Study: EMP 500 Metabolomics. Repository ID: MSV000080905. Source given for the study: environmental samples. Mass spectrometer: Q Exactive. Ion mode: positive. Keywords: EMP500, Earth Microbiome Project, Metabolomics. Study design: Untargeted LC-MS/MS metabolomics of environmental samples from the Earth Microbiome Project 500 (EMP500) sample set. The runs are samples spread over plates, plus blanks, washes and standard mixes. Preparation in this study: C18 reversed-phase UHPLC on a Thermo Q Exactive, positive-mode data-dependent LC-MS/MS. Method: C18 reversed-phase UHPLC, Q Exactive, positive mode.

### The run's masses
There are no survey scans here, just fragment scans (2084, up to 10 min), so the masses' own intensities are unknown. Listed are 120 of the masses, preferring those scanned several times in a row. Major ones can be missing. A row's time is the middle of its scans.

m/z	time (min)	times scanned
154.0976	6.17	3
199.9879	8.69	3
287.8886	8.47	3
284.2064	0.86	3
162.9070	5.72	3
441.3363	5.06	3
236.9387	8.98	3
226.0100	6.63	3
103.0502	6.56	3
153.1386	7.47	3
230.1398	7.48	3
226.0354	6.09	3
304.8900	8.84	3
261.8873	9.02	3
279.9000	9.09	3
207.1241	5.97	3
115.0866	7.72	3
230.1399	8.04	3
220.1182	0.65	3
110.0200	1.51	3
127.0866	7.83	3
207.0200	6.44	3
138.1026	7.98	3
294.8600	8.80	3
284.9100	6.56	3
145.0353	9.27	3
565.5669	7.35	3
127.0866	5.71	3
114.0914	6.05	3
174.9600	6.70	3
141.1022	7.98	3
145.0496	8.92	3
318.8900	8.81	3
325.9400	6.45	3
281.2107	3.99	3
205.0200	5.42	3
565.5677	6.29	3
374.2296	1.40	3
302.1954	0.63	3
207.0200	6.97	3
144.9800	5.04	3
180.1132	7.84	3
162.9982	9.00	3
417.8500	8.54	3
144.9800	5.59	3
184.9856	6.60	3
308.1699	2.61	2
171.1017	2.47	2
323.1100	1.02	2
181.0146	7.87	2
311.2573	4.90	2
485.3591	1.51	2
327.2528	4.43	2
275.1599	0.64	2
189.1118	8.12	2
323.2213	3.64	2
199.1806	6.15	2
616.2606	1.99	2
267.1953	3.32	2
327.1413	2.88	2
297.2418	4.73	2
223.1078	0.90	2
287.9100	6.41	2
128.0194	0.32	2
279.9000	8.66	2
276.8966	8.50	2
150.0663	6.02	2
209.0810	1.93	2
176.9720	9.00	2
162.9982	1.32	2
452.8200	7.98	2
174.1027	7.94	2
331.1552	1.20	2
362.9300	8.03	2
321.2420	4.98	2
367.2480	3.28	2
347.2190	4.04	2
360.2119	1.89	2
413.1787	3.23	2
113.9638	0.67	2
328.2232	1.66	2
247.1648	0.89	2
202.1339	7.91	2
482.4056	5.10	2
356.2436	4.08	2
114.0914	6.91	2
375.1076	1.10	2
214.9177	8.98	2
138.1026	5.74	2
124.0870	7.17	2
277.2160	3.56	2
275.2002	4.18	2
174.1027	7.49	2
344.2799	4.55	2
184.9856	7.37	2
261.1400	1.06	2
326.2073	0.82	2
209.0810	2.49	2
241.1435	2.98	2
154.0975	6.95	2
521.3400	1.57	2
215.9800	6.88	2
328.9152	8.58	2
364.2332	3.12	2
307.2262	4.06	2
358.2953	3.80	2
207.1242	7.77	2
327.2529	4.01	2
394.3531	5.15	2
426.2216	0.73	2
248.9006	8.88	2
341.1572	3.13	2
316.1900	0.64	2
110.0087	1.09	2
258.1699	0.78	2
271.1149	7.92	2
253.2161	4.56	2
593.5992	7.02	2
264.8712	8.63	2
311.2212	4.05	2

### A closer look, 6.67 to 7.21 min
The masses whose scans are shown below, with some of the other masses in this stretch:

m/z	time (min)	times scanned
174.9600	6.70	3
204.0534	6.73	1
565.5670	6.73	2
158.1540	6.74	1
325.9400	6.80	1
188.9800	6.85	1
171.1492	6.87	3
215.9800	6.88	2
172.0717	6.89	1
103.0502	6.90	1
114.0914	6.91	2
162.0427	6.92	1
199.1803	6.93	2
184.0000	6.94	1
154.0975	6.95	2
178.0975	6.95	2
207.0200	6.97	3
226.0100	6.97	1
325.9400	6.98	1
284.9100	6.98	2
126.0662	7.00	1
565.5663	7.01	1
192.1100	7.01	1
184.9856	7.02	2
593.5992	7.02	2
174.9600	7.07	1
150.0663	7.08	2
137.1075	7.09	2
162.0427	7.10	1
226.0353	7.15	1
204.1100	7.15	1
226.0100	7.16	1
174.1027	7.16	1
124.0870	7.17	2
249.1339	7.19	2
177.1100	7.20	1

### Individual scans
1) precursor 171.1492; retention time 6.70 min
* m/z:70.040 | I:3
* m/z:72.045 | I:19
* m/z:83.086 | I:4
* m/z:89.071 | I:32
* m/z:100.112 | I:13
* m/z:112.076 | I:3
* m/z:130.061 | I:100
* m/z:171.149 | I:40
C9H19N2O+; most likely C9H18N2O as [M+H]+. No structure assigned.

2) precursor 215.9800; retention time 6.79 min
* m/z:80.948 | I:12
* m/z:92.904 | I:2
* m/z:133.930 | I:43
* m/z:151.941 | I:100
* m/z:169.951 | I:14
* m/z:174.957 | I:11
Reads as inorganic or metal-containing ion. (p = 0.80)

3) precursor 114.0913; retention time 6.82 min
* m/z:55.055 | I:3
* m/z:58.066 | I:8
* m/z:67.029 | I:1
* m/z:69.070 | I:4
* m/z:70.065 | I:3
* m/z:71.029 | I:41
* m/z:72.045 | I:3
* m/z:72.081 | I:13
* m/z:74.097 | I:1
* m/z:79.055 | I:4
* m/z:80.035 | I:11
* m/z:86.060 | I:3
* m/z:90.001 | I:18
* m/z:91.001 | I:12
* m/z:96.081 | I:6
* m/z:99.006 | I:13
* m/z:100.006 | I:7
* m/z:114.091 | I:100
Composition C6H12NO+; not identified further.

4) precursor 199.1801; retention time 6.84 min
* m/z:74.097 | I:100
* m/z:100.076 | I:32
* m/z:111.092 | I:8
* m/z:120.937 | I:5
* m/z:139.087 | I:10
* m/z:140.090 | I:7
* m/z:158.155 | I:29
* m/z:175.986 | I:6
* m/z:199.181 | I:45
C11H23N2O+; most likely C11H22N2O as [M+H]+. No structure assigned. (p = 0.83).
Structure candidates for C11H22N2O [M+H]+, most likely first: 3-cyclohexyl-1,1-diethylurea, CCN(CC)C(=O)NC1CCCCC1 36% | other 64%
Peak assignments: 199.181 C11H23N2O+ precursor | 158.155 C9H20NO+ loss of C2H3N | 111.092 C6H11N2+ loss of C5H12O | 100.076 C5H10NO+ loss of C6H13N | 74.097 C4H12N+ loss of C7H11NO

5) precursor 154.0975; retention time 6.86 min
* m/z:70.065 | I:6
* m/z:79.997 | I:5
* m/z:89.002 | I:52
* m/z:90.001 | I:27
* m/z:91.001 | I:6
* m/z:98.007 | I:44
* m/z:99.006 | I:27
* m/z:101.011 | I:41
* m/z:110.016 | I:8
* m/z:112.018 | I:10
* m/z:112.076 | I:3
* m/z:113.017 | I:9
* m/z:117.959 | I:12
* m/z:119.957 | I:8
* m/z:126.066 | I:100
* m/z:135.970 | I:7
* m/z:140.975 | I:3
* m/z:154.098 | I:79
C7H12N3O+; most likely C7H11N3O as [M+H]+. No structure assigned. Some main peaks are unassigned, so the spectrum may be mixed.

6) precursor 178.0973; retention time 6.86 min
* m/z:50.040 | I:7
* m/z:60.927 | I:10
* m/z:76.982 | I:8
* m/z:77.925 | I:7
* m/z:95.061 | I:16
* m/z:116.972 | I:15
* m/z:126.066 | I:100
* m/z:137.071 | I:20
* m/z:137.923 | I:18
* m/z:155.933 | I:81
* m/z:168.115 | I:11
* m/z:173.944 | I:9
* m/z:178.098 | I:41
Best ion formula, uncertain: C9H12N3O+. (p = 0.83).
Peak assignments: 178.098 C9H12N3O+ precursor | 137.071 C7H9N2O+ loss of C2H3N | 126.066 C5H8N3O+ loss of C4H4 | 95.061 C5H7N2+ loss of C4H5NO

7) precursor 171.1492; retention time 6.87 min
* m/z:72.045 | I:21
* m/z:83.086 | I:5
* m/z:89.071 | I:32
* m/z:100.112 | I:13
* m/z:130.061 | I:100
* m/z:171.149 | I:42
C9H19N2O+; most likely C9H18N2O as [M+H]+. No structure assigned.

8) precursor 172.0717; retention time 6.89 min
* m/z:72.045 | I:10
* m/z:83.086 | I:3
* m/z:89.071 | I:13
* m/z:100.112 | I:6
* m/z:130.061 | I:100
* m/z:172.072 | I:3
C6H10N3O3+; most likely C6H9N3O3 as [M+H]+. No structure assigned. (p = 0.91).
Structure candidates for C6H9N3O3 [M+H]+, most likely first: 1-[2-(nitromethylidene)imidazolidin-1-yl]ethanone, CC(=O)N1CCNC1=C[N+](=O)[O-] 11% | other 89%
Peak assignments: 172.072 C6H10N3O3+ precursor | 130.061 C4H8N3O2+ loss of C2H2O | 89.071 C3H9N2O+ loss of C3HNO2 | 72.045 C3H6NO+ loss of C3H4N2O2

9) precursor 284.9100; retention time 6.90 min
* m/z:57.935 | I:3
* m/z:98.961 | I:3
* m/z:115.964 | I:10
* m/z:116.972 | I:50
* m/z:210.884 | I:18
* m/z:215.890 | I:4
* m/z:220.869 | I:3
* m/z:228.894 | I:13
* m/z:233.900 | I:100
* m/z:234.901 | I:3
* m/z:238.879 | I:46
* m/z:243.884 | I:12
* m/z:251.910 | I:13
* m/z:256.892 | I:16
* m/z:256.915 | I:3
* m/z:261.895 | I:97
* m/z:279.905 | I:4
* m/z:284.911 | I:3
Reads as inorganic or metal-containing ion. (p = 0.80)

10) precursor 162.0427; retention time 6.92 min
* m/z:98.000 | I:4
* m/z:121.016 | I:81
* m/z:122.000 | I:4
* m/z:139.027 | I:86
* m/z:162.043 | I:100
Likely calcium adduct ion: CaC2H10N4O2+. (p = 0.67)

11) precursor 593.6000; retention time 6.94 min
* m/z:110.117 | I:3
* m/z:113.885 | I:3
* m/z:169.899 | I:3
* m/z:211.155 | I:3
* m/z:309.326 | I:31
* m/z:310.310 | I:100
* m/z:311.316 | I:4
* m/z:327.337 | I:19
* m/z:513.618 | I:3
Likely CCCCCCCCCCCCCCCCCC(=O)NCCNC(=O)CCCCCCCCCCCCCCCCC or a close isomer (C38H76N2O2, [M+H]+). (p = 0.75). Class: Fatty Acyls.
Peak assignments: 327.337 C20H43N2O+ | 310.310 C20H40NO+ | 309.326 C20H41N2+

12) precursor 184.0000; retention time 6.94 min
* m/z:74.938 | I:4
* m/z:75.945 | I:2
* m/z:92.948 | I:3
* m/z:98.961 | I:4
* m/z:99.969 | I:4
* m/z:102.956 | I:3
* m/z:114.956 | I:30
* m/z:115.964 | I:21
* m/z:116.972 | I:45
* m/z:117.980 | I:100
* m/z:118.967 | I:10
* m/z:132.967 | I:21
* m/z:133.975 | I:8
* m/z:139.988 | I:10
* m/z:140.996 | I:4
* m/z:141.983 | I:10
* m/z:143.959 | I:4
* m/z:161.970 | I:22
Reads as inorganic or metal-containing ion. (p = 0.80)

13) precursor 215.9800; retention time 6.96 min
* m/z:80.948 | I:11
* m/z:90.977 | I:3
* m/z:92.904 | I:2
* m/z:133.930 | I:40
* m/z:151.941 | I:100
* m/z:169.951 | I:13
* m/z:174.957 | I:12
Reads as inorganic or metal-containing ion. (p = 0.80)

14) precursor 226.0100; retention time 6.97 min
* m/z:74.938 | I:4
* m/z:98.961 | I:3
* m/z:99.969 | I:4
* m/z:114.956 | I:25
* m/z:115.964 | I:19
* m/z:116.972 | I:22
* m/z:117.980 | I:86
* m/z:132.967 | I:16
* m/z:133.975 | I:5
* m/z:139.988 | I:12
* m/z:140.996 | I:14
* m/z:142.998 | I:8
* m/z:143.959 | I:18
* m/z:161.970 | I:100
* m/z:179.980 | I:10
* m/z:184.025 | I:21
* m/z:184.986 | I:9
Reads as inorganic or metal-containing ion. (p = 0.80)

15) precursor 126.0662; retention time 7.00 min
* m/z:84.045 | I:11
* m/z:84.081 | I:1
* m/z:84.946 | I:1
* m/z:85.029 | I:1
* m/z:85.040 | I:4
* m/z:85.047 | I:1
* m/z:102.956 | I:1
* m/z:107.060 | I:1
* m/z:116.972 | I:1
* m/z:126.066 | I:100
Composition C5H8N3O+; not identified further. (p = 1.00). Class: Diazines.
Peak assignments: 126.066 C5H8N3O+ precursor | 85.040 C3H5N2O+ loss of C2H3N | 84.045 C4H6NO+ loss of CH2N2

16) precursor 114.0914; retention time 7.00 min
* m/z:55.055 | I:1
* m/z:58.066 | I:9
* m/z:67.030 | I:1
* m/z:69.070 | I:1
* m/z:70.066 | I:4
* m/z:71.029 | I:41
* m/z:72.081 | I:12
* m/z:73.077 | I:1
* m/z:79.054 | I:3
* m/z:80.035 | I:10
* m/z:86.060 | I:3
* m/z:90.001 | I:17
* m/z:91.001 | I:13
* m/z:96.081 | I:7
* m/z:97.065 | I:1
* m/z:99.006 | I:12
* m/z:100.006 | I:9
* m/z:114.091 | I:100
Composition C6H12NO+; not identified further.

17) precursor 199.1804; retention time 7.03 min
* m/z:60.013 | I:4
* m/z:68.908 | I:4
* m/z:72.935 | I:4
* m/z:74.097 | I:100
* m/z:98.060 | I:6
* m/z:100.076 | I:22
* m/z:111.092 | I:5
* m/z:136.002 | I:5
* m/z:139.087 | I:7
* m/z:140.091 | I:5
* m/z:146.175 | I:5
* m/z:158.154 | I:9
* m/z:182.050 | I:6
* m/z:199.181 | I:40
C11H23N2O+; most likely C11H22N2O as [M+H]+. No structure assigned. (p = 0.82).
Structure candidates for C11H22N2O [M+H]+, most likely first: 3-cyclohexyl-1,1-diethylurea, CCN(CC)C(=O)NC1CCCCC1 36% | other 64%
Peak assignments: 199.181 C11H23N2O+ precursor | 158.154 C9H20NO+ loss of C2H3N | 111.092 C6H11N2+ loss of C5H12O | 100.076 C5H10NO+ loss of C6H13N | 98.060 C5H8NO+ loss of C6H15N | 74.097 C4H12N+ loss of C7H11NO

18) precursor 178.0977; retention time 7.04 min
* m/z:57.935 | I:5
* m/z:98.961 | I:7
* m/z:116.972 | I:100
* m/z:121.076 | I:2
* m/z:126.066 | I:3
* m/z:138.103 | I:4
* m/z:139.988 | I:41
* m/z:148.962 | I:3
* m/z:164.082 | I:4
Best ion formula, uncertain: C9H12N3O+. This scan alone may not settle the call. Some main peaks are unassigned, so the spectrum may be mixed.

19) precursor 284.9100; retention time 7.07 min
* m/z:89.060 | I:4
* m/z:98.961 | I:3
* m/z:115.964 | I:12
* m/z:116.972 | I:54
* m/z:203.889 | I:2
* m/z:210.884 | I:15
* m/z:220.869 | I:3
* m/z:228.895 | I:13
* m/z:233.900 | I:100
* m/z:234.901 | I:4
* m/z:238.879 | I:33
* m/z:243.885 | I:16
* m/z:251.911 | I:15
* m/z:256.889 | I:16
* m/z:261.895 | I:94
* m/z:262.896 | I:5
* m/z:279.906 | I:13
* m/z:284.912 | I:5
Reads as inorganic or metal-containing ion. (p = 0.80)

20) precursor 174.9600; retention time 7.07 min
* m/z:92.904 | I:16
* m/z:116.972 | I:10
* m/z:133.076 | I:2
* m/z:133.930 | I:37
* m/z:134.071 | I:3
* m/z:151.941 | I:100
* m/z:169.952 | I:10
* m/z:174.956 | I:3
Reads as inorganic or metal-containing ion. (p = 0.80)

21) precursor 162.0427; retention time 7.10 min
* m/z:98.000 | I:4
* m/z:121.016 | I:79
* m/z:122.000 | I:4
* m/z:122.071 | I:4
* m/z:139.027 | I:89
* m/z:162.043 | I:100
Composition C6H9KN3+; not identified further. Another ion of the same compound would help confirm this.

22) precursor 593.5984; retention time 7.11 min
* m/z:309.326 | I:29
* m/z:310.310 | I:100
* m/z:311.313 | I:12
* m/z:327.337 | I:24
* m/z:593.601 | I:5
Likely CCCCCCCCCCCCCCCCCC(=O)NCCNC(=O)CCCCCCCCCCCCCCCCC or a close isomer (C38H76N2O2, [M+H]+). (p = 0.75). Class: Fatty Acyls.
Peak assignments: 593.601 C38H77N2O2+ precursor | 327.337 C20H43N2O+ | 310.310 C20H40NO+ | 309.326 C20H41N2+

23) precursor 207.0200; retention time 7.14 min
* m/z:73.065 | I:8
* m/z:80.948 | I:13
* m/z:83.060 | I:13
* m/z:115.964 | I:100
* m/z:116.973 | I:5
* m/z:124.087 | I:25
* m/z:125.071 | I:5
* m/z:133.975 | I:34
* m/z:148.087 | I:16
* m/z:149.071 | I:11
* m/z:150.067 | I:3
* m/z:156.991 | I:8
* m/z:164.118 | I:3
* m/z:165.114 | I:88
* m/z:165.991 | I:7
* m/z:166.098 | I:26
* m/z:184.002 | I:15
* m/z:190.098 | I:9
No confident match or formula.

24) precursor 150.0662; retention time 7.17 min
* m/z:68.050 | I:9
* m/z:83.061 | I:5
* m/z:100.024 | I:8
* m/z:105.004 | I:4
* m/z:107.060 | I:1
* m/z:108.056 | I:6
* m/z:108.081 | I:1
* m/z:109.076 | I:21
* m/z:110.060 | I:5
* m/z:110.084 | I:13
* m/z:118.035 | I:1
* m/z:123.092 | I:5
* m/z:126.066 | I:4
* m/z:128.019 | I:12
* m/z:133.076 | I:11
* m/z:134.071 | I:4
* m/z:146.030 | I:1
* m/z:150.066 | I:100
Best ion formula, uncertain: C7H8N3O+. This scan alone may not settle the call.

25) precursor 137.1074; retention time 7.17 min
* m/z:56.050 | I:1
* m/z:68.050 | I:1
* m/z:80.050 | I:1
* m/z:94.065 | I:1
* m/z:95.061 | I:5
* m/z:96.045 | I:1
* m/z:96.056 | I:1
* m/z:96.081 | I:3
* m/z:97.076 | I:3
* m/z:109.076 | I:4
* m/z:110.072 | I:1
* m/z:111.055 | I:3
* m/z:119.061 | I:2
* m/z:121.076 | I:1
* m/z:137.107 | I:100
Composition C8H13N2+; not identified further. (p = 1.00).
Peak assignments: 137.107 C8H13N2+ precursor | 121.076 C7H9N2+ loss of CH4 | 109.076 C6H9N2+ loss of C2H4 | 97.076 C5H9N2+ loss of C3H4 | 96.081 C6H10N+ loss of C2H3N | 95.061 C5H7N2+ loss of C3H6 | 94.065 C6H8N+ loss of C2H5N | 80.050 C5H6N+ loss of C3H7N | 68.050 C4H6N+ loss of C4H7N | 56.050 C3H6N+ loss of C5H7N

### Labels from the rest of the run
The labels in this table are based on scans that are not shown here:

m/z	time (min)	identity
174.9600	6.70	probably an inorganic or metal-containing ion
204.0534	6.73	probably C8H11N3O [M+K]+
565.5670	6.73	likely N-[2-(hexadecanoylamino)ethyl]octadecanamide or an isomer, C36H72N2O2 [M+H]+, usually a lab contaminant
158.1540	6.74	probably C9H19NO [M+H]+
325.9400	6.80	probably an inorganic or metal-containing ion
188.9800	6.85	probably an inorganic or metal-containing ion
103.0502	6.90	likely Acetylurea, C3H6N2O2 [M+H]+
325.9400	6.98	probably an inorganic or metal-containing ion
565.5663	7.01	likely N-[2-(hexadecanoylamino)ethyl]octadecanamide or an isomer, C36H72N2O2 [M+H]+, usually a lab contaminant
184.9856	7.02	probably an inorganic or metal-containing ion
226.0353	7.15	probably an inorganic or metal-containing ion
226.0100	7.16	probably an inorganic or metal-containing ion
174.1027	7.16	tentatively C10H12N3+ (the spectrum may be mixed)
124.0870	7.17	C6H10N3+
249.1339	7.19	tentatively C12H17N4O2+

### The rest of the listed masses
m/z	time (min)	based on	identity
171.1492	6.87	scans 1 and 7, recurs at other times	probably C9H18N2O [M+H]+ (perhaps background, or a peak's tail)
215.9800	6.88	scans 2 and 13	probably an inorganic or metal-containing ion
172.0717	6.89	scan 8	probably C6H9N3O3 [M+H]+
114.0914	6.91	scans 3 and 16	probably C6H12NO+
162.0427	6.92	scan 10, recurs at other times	probably a calcium adduct ion (perhaps background, or a peak's tail)
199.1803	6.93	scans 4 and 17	probably C11H22N2O [M+H]+
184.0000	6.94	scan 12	probably an inorganic or metal-containing ion
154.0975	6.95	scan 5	probably C7H11N3O [M+H]+ (the spectrum may be mixed)
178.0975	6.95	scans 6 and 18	tentatively C9H12N3O+
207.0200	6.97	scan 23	no label
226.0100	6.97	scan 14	probably an inorganic or metal-containing ion
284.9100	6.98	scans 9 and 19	probably an inorganic or metal-containing ion
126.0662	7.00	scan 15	C5H8N3O+
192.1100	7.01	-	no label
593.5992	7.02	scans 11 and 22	likely CCCCCCCCCCCCCCCCCC(=O)NCCNC(=O)CCCCCCCCCCCCCCCCC or an isomer, C38H76N2O2 [M+H]+, usually a lab contaminant
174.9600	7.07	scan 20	probably an inorganic or metal-containing ion
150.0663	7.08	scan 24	tentatively C7H8N3O+
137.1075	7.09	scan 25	C8H13N2+
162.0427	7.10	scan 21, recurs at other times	probably C6H9KN3+ (perhaps background, or a peak's tail)
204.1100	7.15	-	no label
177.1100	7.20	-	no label